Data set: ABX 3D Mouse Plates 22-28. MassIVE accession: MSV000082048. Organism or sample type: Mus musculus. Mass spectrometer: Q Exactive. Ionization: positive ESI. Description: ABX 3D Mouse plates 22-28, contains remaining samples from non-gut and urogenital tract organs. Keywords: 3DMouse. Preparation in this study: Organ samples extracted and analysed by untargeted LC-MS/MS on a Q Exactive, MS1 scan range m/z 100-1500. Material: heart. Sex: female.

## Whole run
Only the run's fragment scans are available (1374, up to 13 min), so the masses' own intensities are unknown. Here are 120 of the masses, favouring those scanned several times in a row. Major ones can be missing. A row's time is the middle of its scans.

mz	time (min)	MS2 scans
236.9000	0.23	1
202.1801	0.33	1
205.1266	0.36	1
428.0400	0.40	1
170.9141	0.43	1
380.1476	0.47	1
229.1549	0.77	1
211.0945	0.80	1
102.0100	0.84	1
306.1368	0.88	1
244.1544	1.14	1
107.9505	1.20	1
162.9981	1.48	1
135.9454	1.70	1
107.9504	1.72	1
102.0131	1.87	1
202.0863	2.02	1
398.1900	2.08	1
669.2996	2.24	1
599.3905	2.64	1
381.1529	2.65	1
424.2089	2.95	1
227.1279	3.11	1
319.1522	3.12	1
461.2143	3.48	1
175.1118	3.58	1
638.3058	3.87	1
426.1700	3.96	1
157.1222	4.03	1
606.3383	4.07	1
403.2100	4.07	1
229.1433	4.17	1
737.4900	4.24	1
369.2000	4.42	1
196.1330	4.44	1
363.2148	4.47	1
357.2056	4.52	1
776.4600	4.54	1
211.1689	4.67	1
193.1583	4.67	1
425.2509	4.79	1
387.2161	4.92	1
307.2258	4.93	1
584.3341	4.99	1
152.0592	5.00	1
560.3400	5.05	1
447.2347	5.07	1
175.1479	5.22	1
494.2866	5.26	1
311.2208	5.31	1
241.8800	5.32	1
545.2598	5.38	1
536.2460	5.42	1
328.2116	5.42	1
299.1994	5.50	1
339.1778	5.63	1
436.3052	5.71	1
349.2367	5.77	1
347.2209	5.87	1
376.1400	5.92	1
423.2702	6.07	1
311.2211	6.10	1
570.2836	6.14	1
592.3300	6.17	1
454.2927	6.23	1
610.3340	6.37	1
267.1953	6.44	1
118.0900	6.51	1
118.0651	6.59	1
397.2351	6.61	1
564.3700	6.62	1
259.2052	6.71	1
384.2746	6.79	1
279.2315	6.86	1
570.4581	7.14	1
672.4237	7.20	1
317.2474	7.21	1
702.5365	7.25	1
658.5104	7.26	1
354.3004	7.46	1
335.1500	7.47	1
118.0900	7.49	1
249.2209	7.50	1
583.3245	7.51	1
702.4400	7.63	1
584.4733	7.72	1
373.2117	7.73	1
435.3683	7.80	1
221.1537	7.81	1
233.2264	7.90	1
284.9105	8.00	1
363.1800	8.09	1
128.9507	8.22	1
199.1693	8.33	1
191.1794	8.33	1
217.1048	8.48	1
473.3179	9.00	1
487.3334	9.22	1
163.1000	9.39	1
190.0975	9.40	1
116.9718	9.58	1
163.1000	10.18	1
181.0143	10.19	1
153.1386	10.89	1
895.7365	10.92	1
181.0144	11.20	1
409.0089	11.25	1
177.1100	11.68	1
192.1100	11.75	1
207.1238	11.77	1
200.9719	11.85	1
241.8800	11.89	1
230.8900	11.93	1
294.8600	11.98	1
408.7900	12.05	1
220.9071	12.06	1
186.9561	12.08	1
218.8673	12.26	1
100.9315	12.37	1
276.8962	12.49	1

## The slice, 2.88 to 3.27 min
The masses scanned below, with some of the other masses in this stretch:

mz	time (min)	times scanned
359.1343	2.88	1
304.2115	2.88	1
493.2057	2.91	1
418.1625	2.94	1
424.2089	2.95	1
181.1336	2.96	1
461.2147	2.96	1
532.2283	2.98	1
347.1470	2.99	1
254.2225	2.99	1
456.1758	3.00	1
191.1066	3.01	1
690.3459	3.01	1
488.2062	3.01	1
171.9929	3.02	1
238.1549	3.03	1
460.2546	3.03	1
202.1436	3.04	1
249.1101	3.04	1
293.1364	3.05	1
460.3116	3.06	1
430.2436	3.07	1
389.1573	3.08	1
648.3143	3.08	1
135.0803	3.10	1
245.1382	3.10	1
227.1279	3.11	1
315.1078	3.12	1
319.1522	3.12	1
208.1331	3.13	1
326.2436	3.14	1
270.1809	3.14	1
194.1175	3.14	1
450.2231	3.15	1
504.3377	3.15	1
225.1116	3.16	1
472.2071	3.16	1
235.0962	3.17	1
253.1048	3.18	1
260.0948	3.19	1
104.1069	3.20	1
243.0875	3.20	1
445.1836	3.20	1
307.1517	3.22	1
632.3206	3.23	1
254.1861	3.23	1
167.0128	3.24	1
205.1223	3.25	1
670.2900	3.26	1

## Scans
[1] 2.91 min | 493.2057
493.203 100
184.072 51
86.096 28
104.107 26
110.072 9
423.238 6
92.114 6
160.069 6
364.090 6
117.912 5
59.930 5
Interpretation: By mass alone: 104.107 C5H14NO+, 86.096 C5H12N+. Commonly read as 104.107 (choline), though other structures fit. Tentative formulas, best first: C24H30N4NaO6+ 0.09.

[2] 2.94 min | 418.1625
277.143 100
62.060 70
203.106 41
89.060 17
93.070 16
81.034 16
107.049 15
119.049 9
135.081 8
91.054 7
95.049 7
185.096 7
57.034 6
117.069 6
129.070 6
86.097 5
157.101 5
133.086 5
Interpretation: Losses from the precursor: C2H8NO4P to 277.143. By mass alone: 107.049 C7H7O+, 93.070 C7H9+, 89.060 C4H9O2+, 81.034 C5H5O+, 62.060 C2H8NO+. Commonly read as 89.060 (polyethylene glycol unit), though other structures fit. Tentative formulas, best first: C18H29NO8P+ 0.20; C19H29ClNO7+ 0.11.

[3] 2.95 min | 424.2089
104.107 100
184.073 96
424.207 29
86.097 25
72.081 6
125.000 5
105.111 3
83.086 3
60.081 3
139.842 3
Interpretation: Likely formula C18H34NO8P ([M+H]+, ion C18H35NO8P+). Confidence 0.92. Class: Glycerophospholipids.

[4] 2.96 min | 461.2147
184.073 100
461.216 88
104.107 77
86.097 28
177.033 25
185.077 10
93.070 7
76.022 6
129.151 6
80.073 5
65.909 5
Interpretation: By mass alone: 104.107 C5H14NO+, 93.070 C7H9+, 86.097 C5H12N+. Commonly read as 104.107 (choline), though other structures fit.

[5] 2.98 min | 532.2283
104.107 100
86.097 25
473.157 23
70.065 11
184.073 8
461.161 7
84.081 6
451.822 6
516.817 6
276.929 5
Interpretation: Losses from the precursor: C3H9N to 473.157. By mass alone: 104.107 C5H14NO+, 86.097 C5H12N+, 84.081 C5H10N+, 70.065 C4H8N+. Commonly read as 104.107 (choline), though other structures fit. Tentative formulas, best first: C24H39NO10P+ 0.12.

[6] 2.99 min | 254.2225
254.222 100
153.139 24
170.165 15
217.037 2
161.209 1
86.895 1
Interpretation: By mass alone: 170.165 C9H20N3+, 153.139 C9H17N2+. Tentative formulas, best first: C14H28N3O+ 0.57. If right, neutral C14H27N3O, [M+H]+.

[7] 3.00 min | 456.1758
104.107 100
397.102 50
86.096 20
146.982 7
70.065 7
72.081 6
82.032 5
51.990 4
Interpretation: Losses from the precursor: C3H9N to 397.102. Tentative composition C21H27N3NaO7+. This ion alone may not settle the call. Confidence 0.51.

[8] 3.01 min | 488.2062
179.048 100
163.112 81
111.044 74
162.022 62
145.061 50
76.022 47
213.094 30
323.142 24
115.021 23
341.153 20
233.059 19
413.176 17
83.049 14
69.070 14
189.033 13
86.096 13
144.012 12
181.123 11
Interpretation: Losses from the precursor: C2H5NO2 to 413.176. Tentative composition C21H34N3O8S+. Confidence 0.58.

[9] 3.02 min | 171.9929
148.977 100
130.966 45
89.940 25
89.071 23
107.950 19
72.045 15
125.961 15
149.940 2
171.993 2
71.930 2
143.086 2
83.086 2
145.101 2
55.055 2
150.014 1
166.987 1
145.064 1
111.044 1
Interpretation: Reads as inorganic or metal-containing ion. Confidence 0.80.

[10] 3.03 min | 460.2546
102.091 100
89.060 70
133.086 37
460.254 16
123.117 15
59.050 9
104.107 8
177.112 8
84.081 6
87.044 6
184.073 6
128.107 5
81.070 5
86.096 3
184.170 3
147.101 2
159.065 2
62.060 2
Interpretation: By mass alone: 123.117 C9H15+, 104.107 C5H14NO+, 102.091 C5H12NO+, 89.060 C4H9O2+, 59.050 C3H7O+. Commonly read as 89.060 (polyethylene glycol unit), though other structures fit. Tentative formulas, best first: C22H38NO9+ 0.72.

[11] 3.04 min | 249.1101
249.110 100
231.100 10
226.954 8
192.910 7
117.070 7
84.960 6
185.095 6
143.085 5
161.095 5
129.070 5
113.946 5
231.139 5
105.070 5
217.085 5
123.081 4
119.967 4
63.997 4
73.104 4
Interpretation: Losses from the precursor: H2O to 231.100, CH4O to 217.085, CH2O2 + H2O to 185.095. Tentative composition C12H18NaO4+. Confidence 0.54.

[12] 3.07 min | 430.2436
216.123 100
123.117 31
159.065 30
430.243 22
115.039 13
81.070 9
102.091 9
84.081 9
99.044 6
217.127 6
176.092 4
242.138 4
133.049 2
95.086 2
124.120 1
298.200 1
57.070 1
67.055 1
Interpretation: Likely COC(=O)CCC(=O)OCCN1C(C)(C)CC(OC(=O)CCC(=O)OC)CC1(C)C (C21H35NO8, [M+H]+). Confidence 0.78. Class: Carboxylic acids and derivatives.
Possible structures for C21H35NO8 [M+H]+ (probability):
78% COC(=O)CCC(=O)OCCN1C(C)(C)CC(OC(=O)CCC(=O)OC)CC1(C)C
22% none of these

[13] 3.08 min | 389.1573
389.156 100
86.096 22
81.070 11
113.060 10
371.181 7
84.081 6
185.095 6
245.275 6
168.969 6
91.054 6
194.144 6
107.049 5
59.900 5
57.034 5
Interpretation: By mass alone: 113.060 C6H9O2+, 91.054 C7H7+, 86.096 C5H12N+, 84.081 C5H10N+, 81.070 C6H9+. Commonly read as 91.054 (benzyl or tropylium), 86.096 (leucine or isoleucine immonium), 84.081 (lysine or pipecolate immonium), though other structures fit.

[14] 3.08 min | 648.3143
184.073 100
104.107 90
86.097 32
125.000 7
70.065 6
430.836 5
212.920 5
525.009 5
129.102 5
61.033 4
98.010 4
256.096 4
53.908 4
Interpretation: Tentative composition C28H52NNaO12P+. This ion alone may not settle the call. Confidence 0.78.

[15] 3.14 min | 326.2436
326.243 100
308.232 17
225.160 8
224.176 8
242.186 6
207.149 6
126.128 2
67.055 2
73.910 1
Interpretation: Likely formula C17H31N3O3 ([M+H]+, ion C17H32N3O3+). Confidence 0.73.

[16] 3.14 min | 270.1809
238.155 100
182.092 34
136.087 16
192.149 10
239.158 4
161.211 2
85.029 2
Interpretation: Losses from the precursor: CH4O to 238.155. Tentative composition C13H24N3O3+. This scan alone may not settle the call. Confidence 0.70.

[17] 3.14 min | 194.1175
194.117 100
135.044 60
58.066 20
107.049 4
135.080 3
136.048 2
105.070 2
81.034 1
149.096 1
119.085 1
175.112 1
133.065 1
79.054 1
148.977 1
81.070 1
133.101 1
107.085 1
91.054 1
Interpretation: Losses from the precursor: C3H9N to 135.044. [M]+ of C11H16NO2; best candidate, uncertain: (4-carboxyphenyl)methyl-trimethylazanium, C[N+](C)(C)Cc1ccc(C(=O)O)cc1. Confidence 0.56.
Possible structures for C11H16NO2 [M]+ (probability):
56% (4-carboxyphenyl)methyl-trimethylazanium, C[N+](C)(C)Cc1ccc(C(=O)O)cc1
6% (3-carboxyphenyl)methyl-trimethylazanium, C[N+](C)(C)Cc1cccc(C(=O)O)c1
38% none of these

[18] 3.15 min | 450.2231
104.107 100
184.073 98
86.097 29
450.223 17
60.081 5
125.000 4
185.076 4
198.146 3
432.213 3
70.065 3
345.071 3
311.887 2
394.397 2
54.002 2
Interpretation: By mass alone: 104.107 C5H14NO+, 86.097 C5H12N+. Commonly read as 104.107 (choline), though other structures fit.

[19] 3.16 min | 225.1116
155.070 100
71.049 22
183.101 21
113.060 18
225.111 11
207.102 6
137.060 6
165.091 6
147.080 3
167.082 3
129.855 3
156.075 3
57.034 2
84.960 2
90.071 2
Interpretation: Likely formula C12H16O4 ([M+H]+, ion C12H17O4+). Confidence 0.98.
Possible structures for C12H16O4 [M+H]+ (probability):
36% 4-butanoyl-2,2-dimethylcyclohexane-1,3,5-trione, CCCC(=O)C1C(=O)CC(=O)C(C)(C)C1=O
23% 3-butanoyl-6-propylpyran-2,4-dione, CCCC(=O)C1C(=O)C=C(CCC)OC1=O
8% 2-acetyl-2-(3-oxobutyl)cyclohexane-1,3-dione, CC(=O)CCC1(C(C)=O)C(=O)CCCC1=O
33% none of these

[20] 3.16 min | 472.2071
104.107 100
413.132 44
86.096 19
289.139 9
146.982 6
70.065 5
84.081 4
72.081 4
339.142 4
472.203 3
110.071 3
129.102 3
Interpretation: Tentative composition C20H36NNaO8P+. This ion alone may not settle the call. Confidence 0.58.

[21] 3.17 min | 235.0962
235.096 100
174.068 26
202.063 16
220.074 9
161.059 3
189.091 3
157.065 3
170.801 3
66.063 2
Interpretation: Composition C13H15O4+; not identified further. Confidence 1.00.

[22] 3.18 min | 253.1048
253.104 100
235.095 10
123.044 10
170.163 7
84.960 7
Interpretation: Losses from the precursor: H2O to 235.095. Tentative composition C11H18NaO5+. Confidence 0.81.

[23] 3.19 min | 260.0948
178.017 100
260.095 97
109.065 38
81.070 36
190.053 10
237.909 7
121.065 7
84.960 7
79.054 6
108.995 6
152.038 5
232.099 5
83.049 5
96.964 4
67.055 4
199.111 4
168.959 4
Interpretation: By mass alone: 109.065 C7H9O+, 81.070 C6H9+, 79.054 C6H7+. Tentative formulas, best first: C11H18NO4S+ 0.62. If right, neutral C11H17NO4S, [M+H]+.

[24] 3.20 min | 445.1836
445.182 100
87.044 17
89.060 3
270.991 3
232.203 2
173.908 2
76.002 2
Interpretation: By mass alone: 89.060 C4H9O2+, 87.044 C4H7O2+. Commonly read as 89.060 (polyethylene glycol unit), though other structures fit. Tentative formulas, best first: C22H30NaO8+ 0.15.

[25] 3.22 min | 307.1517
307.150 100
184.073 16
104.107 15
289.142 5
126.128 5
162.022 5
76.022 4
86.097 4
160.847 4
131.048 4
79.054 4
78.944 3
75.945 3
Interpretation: Losses from the precursor: H2O to 289.142. By mass alone: 126.128 C8H16N+, 104.107 C5H14NO+, 86.097 C5H12N+, 79.054 C6H7+. Commonly read as 104.107 (choline), though other structures fit.

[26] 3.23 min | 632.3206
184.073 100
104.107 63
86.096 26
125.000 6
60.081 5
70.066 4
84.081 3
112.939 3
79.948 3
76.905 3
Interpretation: By mass alone: 104.107 C5H14NO+, 86.096 C5H12N+. Commonly read as 104.107 (choline), though other structures fit. Tentative formulas, best first: C30H51NO11P+ 0.15.

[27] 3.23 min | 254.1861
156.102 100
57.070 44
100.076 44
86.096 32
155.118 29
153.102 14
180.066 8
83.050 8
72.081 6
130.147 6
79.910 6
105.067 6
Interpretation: By mass alone: 156.102 C8H14NO2+, 155.118 C8H15N2O+, 100.076 C5H10NO+, 86.096 C5H12N+, 57.070 C4H9+. Commonly read as 86.096 (leucine or isoleucine immonium), though other structures fit. Tentative formulas, best first: C13H24N3O2+ 0.78. If right, neutral C13H23N3O2, [M+H]+.

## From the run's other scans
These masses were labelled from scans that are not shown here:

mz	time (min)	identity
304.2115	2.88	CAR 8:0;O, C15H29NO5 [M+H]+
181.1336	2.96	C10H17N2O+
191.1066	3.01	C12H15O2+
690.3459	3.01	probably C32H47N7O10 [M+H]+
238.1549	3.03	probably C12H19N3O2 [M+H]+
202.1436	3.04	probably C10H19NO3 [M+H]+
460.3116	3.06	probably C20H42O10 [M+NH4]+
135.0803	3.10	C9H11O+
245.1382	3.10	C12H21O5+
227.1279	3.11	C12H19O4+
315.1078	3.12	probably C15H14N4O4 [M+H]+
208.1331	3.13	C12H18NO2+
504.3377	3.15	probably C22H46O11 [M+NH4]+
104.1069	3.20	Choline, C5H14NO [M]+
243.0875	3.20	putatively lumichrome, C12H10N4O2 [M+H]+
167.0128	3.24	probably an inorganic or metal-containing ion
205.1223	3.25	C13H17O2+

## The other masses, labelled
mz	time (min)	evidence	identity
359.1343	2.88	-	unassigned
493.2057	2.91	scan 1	unassigned
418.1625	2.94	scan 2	unassigned
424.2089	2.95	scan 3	probably C18H34NO8P [M+H]+
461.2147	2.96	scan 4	unassigned
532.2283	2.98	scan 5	unassigned
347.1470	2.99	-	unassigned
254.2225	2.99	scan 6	unassigned
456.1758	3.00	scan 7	tentatively C21H27N3NaO7+
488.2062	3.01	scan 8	tentatively C21H34N3O8S+
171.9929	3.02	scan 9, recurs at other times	probably an inorganic or metal-containing ion (perhaps background, or a peak's tail)
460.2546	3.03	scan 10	unassigned
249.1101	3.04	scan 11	tentatively C12H18NaO4+
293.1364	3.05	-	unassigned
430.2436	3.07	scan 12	likely COC(=O)CCC(=O)OCCN1C(C)(C)CC(OC(=O)CCC(=O)OC)CC1(C)C, C21H35NO8 [M+H]+, usually a lab contaminant
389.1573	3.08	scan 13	unassigned
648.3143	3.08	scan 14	tentatively C28H52NNaO12P+
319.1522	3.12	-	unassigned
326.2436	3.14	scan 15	probably C17H31N3O3 [M+H]+
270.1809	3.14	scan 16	tentatively C13H24N3O3+
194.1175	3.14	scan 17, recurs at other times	tentatively (4-carboxyphenyl)methyl-trimethylazanium, C11H16NO2 [M]+, usually a lab contaminant (perhaps background, or a peak's tail)
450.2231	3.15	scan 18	unassigned
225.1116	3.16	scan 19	probably C12H16O4 [M+H]+
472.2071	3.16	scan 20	tentatively C20H36NNaO8P+
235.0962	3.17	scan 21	C13H15O4+
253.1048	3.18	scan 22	tentatively C11H18NaO5+
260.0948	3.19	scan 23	unassigned
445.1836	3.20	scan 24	unassigned
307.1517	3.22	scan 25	unassigned
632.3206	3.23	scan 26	unassigned
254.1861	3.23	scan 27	unassigned
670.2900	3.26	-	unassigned